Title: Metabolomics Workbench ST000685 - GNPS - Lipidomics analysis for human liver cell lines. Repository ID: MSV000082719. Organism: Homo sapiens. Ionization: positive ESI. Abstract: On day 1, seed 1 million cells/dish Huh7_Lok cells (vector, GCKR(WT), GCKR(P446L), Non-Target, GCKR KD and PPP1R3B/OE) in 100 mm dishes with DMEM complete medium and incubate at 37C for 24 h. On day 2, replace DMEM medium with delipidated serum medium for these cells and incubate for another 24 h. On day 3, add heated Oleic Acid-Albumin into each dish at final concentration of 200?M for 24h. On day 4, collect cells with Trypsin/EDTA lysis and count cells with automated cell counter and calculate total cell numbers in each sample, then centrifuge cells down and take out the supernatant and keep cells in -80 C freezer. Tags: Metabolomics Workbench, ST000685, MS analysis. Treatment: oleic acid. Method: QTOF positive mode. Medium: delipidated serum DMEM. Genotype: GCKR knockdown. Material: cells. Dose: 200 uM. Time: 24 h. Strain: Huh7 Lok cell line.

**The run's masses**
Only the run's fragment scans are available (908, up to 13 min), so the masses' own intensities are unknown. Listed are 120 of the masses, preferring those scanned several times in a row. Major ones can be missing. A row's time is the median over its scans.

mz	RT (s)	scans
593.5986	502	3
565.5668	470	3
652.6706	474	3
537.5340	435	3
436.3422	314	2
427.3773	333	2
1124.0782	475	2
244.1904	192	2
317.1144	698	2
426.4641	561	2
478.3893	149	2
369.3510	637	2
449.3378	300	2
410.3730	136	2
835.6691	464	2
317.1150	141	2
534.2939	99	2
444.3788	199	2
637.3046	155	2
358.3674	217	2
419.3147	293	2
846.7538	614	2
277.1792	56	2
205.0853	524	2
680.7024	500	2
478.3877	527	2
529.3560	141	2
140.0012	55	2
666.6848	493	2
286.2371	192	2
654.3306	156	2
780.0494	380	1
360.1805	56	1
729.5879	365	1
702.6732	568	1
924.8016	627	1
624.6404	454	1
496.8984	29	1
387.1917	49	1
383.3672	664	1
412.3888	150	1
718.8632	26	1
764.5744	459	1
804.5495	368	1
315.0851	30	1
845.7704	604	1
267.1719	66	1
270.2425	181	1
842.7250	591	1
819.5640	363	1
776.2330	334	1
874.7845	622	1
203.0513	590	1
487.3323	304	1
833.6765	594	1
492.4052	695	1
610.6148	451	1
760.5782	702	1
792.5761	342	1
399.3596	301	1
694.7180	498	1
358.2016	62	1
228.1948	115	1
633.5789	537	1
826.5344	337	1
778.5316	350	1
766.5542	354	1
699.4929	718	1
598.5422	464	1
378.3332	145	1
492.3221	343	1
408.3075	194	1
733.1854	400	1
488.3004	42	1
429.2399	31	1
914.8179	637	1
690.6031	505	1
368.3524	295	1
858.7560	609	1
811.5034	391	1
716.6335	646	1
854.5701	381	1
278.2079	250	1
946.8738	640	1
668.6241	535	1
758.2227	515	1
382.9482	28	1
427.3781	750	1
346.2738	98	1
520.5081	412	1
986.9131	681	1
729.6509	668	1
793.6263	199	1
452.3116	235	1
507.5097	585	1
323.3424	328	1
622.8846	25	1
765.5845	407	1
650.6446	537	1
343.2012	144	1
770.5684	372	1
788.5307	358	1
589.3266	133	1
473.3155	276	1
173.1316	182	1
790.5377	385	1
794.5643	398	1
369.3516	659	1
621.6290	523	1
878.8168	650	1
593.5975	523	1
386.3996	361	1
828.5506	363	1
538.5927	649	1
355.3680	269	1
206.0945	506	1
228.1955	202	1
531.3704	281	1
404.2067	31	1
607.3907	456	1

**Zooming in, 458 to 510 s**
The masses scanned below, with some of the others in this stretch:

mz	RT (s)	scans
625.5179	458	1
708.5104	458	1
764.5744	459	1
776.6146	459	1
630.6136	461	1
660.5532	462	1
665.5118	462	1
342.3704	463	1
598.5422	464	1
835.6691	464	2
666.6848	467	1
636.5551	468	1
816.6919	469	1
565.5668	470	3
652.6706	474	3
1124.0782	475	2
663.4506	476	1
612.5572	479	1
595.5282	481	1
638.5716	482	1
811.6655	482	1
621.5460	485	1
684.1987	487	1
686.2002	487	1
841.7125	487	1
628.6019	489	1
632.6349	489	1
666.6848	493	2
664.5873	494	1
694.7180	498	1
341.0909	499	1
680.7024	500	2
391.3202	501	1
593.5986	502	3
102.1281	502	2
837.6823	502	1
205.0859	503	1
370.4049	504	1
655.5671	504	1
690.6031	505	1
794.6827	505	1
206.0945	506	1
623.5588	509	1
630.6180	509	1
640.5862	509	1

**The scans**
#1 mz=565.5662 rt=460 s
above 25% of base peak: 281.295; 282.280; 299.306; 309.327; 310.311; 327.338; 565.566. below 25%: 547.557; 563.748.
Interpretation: [M+H]+ of C36H72N2O2; a weak lead is N-[2-(hexadecanoylamino)ethyl]octadecanamide, CCCCCCCCCCCCCCCCCC(=O)NCCNC(=O)CCCCCCCCCCCCCCC or something close to it. (p = 0.57).
Assigned peaks:
- 565.566 precursor
- 547.557 C36H71N2O+
- 327.338 C20H43N2O+
- 310.311 C20H40NO+
- 309.327 C20H41N2+
- 299.306 C18H39N2O+
- 282.280 C18H36NO+
- 281.295 C18H37N2+

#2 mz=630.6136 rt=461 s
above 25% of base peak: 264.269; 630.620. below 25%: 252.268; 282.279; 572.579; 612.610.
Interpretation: Ion formula C42H80NO2+; adduct and structure open. (p = 1.00).
Assigned peaks:
- 630.620 precursor
- 612.610 C42H78NO+
- 572.579 C39H74NO+
- 282.279 C18H36NO+
- 264.269 C18H34N+
- 252.268 C17H34N+

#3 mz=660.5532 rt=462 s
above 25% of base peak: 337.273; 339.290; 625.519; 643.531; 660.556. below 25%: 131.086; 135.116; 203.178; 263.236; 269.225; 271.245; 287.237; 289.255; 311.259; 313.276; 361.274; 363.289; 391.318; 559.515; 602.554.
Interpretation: Ion formula C41H74NO5+; adduct and structure open. (p = 1.00). Class: Glycerolipids.
Assigned peaks:
- 660.556 precursor
- 643.531 C41H71O5+
- 625.519 C41H69O4+
- 602.554 C39H72NO3+
- 391.318 C25H43O3+
- 363.289 C23H39O3+
- 361.274 C23H37O3+
- 339.290 C21H39O3+
- 337.273 C21H37O3+
- 311.259 C19H35O3+
- 287.237 C20H31O+
- 269.225 C20H29+
- 263.236 C18H31O+
- 203.178 C15H23+
- 135.116 C10H15+
- 131.086 C10H11+

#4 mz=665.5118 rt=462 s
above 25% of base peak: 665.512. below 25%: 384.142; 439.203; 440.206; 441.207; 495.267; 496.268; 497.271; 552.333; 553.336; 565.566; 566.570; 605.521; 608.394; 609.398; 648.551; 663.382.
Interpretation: Ion formula C41H70NaO5+; adduct and structure open. Another ion of the same compound would help confirm this.

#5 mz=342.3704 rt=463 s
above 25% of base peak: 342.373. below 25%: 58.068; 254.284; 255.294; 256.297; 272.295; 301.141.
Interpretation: Ion formula probably C22H48NO+. (p = 0.65).
Assigned peaks:
- 342.373 precursor
- 272.295 C17H38NO+
- 254.284 C17H36N+

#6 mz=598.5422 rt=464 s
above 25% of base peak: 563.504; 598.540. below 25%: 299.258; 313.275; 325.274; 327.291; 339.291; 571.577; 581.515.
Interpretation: Level 3: DG 33:1 | C36H68O5 | [M+NH4]+. Sum composition; the individual chains are not resolved.
Assigned peaks:
- 598.540 precursor
- 581.515 C36H69O5+
- 563.504 C36H67O4+
- 339.291 C21H39O3+
- 325.274 C20H37O3+
- 299.258 C18H35O3+

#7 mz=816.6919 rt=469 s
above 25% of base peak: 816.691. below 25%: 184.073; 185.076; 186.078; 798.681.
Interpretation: Probably SM 41:2;O2, C46H91N2O6P, as [M+NH4]+. Another ion of the same compound would help confirm this. (p = 0.77).
Assigned peaks:
- 816.691 precursor
- 798.681 C46H93N3O5P+
- 184.073 C5H15NO4P+

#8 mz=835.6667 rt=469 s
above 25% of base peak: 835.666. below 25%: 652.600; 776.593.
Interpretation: Probably SM 42:2;O2, C47H93N2O6P, as [M+Na]+. (p = 0.82).
Assigned peaks:
- 835.666 precursor
- 776.593 C44H84NNaO6P+

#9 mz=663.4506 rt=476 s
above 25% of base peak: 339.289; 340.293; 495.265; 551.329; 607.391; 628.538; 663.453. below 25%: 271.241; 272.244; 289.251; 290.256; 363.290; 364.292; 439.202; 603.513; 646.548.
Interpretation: Ion formula probably C42H64O4P+. A better scan would help confirm this.

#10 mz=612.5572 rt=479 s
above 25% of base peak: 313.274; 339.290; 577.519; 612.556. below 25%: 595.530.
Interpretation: Level 3: DG 16:0_18:1 | C37H70O5 | [M+NH4]+.
Assigned peaks:
- 612.556 precursor
- 595.530 C37H71O5+
- 577.519 C37H69O4+
- 339.290 C21H39O3+
- 313.274 C19H37O3+

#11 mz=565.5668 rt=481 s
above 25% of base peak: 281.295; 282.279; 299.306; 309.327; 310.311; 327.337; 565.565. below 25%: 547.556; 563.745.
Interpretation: [M+H]+ of C36H72N2O2; a weak lead is N-[2-(hexadecanoylamino)ethyl]octadecanamide, CCCCCCCCCCCCCCCCCC(=O)NCCNC(=O)CCCCCCCCCCCCCCC or something close to it. (p = 0.57).
Assigned peaks:
- 565.565 precursor
- 547.556 C36H71N2O+
- 327.337 C20H43N2O+
- 310.311 C20H40NO+
- 309.327 C20H41N2+
- 299.306 C18H39N2O+
- 282.279 C18H36NO+
- 281.295 C18H37N2+

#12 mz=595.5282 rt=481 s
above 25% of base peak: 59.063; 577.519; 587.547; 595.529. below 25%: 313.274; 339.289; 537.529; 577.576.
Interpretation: Elutes with scan 10, and the two masses fit one molecule, C37H70O5, as [M+NH4]+ there and [M+H]+ here. So this ion is probably C37H71O5+.

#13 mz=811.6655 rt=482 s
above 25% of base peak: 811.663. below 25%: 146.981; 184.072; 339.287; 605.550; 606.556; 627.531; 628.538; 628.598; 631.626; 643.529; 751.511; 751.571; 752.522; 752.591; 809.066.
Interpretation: Probably SM 40:0;O2, C45H93N2O6P, as [M+Na]+. Another ion of the same compound would help confirm this. (p = 0.85).
Assigned peaks:
- 811.663 precursor
- 752.591 C42H84NNaO6P+
- 146.981 C2H5NaO4P+

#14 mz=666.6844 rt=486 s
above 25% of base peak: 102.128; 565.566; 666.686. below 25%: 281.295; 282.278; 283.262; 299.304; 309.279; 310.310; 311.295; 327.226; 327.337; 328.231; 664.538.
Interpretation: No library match. Ranked ion formulas (unconfirmed): C42H88N3O2+ 0.09. Fragments with one fitting formula: 102.128 C6H16N+.

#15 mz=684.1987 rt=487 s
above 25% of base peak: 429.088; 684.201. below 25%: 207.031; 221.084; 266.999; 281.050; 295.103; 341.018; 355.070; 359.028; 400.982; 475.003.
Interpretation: Reads as siloxane background ion. (p = 0.95)

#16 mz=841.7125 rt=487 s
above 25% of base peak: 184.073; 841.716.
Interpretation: Level 3: SM 44:2;O2 | C49H97N2O6P | [M+H]+.
Assigned peaks:
- 841.716 precursor
- 184.073 C5H15NO4P+

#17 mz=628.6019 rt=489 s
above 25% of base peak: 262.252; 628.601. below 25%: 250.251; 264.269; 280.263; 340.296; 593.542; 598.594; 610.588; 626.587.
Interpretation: Ion formula C42H78NO2+; adduct and structure open. (p = 1.00).
Assigned peaks:
- 628.601 precursor
- 610.588 C42H76NO+
- 598.594 C41H76NO+
- 280.263 C18H34NO+
- 264.269 C18H34N+
- 262.252 C18H32N+
- 250.251 C17H32N+

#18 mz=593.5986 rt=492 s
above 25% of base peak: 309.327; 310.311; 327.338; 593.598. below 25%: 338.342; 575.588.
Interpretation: Ion formula C38H77N2O2+; adduct and structure open. (p = 1.00). Class: Fatty Acyls.
Assigned peaks:
- 593.598 precursor
- 575.588 C38H75N2O+
- 338.342 C22H44NO+
- 327.338 C20H43N2O+
- 310.311 C20H40NO+
- 309.327 C20H41N2+

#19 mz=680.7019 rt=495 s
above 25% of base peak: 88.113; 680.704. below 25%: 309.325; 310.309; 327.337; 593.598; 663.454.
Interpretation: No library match. Ranked ion formulas (unconfirmed): C48H90N+ 0.19; C43H90N3O2+ 0.12. Fragments with one fitting formula: 88.113 C5H14N+.

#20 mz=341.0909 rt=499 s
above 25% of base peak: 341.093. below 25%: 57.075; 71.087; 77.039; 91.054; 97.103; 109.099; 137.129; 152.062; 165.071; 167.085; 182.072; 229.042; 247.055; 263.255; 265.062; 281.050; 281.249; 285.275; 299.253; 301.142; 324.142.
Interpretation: [M+H]+ of C19H17O4P; a weak lead is Diphenylcresyl phosphate, Cc1ccccc1OP(=O)(Oc1ccccc1)Oc1ccccc1 or something close to it.

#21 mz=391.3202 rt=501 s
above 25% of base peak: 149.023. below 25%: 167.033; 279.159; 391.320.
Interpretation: C25H43O3+; most likely C25H42O3 as [M+H]+. No structure assigned.

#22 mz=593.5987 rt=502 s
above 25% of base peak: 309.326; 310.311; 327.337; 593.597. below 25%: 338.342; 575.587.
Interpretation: Ion formula C38H77N2O2+; adduct and structure open. (p = 1.00).
Assigned peaks:
- 593.597 precursor
- 575.587 C38H75N2O+
- 338.342 C22H44NO+
- 327.337 C20H43N2O+
- 310.311 C20H40NO+
- 309.326 C20H41N2+

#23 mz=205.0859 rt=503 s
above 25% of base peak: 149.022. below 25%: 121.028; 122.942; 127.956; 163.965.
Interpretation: [M+H-H2O]+ of C12H14O4; probably Monobutyl phthalate, CCCCOC(=O)c1ccccc1C(=O)O or a near isomer. (p = 0.82).
Assigned peaks:
- 149.022 C8H5O3+
- 121.028 C7H5O2+
Possible structures for C12H14O4 [M+H-H2O]+ (probability):
- Monobutyl phthalate, CCCCOC(=O)c1ccccc1C(=O)O: 0.39
- something else: 0.61

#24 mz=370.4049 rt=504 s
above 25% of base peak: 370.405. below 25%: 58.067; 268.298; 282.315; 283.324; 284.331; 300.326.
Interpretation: Ion formula C24H52NO+; adduct and structure open. (p = 0.99).
Assigned peaks:
- 370.405 precursor
- 300.326 C19H42NO+
- 284.331 C19H42N+
- 282.315 C19H40N+
- 268.298 C18H38N+

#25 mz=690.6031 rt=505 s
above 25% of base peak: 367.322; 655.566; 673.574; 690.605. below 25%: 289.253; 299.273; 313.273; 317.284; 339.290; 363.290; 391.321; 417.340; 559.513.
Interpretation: [M+NH4]+ of DG 40:4, C43H76O5 (rule-based lipid annotation). Only the total of carbons and double bonds is known.
Assigned peaks:
- 690.605 precursor
- 673.574 C43H77O5+
- 655.566 C43H75O4+
- 391.321 C25H43O3+
- 367.322 C23H43O3+
- 363.290 C23H39O3+
- 339.290 C21H39O3+
- 317.284 C22H37O+
- 313.273 C19H37O3+
- 299.273 C22H35+
- 289.253 C20H33O+

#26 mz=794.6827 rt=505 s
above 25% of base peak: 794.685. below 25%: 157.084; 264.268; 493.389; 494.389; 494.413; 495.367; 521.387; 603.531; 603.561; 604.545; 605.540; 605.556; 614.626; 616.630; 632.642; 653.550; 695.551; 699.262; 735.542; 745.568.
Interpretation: C48H92NO7+; most likely C48H93NO8 as [M+H-H2O]+. No structure assigned. (p = 0.89).
Assigned peaks:
- 794.685 precursor
- 614.626 C42H80NO+
- 605.540 C38H71NO4+•
- 604.545 C39H72O4+•
- 603.531 C39H71O4+
- 495.367 C29H51O6+
- 493.389 C30H53O5+
- 264.268 C18H34N+

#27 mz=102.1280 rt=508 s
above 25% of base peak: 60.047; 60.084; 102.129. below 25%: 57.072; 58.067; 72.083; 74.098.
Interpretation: Ion formula probably C6H16N+.

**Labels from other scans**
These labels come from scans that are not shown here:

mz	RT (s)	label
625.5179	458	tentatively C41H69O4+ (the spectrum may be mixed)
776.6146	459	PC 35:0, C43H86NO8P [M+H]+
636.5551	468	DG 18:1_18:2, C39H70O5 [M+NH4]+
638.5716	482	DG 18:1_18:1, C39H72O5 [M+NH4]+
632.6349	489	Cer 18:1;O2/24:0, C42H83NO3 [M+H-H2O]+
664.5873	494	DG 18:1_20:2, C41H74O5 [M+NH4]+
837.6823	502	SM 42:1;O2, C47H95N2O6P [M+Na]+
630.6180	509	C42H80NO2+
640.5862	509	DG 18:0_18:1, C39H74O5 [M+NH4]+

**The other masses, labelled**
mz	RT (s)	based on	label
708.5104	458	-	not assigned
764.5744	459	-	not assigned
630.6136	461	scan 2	C42H80NO2+
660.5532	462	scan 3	C41H74NO5+
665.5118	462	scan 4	probably C41H70NaO5+
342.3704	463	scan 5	tentatively C22H48NO+
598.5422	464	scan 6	DG 33:1, C36H68O5 [M+NH4]+
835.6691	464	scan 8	likely SM 42:2;O2, C47H93N2O6P [M+Na]+
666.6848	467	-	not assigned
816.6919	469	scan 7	likely SM 41:2;O2, C46H91N2O6P [M+NH4]+
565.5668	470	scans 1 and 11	tentatively N-[2-(hexadecanoylamino)ethyl]octadecanamide or an isomer, C36H72N2O2 [M+H]+, usually a lab contaminant
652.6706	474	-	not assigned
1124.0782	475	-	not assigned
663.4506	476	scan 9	tentatively C42H64O4P+
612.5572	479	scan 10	DG 16:0_18:1, C37H70O5 [M+NH4]+
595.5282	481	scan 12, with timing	probably [M+H]+ of the molecule that gives 612.5572 (DG 16:0_18:1)
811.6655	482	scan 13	likely SM 40:0;O2, C45H93N2O6P [M+Na]+
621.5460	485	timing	probably [M+H]+ of the molecule that gives 638.5716 (DG 18:1_18:1)
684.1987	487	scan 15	probably a siloxane background ion
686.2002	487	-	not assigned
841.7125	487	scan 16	SM 44:2;O2, C49H97N2O6P [M+H]+
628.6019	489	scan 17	C42H78NO2+
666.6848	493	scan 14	not assigned
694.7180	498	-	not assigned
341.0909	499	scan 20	tentatively Diphenylcresyl phosphate or an isomer, C19H17O4P [M+H]+, usually a lab contaminant
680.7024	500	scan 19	not assigned
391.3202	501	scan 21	probably C25H42O3 [M+H]+
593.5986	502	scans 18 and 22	C38H77N2O2+
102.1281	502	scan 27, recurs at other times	tentatively C6H16N+ (perhaps background, or a peak's tail)
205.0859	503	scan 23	likely Monobutyl phthalate or an isomer, C12H14O4 [M+H-H2O]+, usually a lab contaminant
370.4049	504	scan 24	C24H52NO+
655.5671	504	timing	probably [M+H-H2O]+ of the molecule that gives 690.6031 (DG 40:4)
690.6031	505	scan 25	DG 40:4, C43H76O5 [M+NH4]+
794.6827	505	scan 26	probably C48H93NO8 [M+H-H2O]+
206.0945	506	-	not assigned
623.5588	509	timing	probably [M+H]+ of the molecule that gives 640.5862 (DG 18:0_18:1)

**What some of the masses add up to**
- At 479 s, 2 masses probably come from one molecule, DG 16:0_18:1 (C37H70O5): 612.5572 [M+NH4]+ and 595.5282 [M+H]+.
- At 482 s, 2 masses probably come from one molecule, DG 18:1_18:1 (C39H72O5): 638.5716 [M+NH4]+ and 621.5460 [M+H]+.
- At 505 s, 2 masses probably come from one molecule, DG 40:4 (C43H76O5): 690.6031 [M+NH4]+ and 655.5671 [M+H-H2O]+.
- At 509 s, 2 masses probably come from one molecule, DG 18:0_18:1 (C39H74O5): 640.5862 [M+NH4]+ and 623.5588 [M+H]+.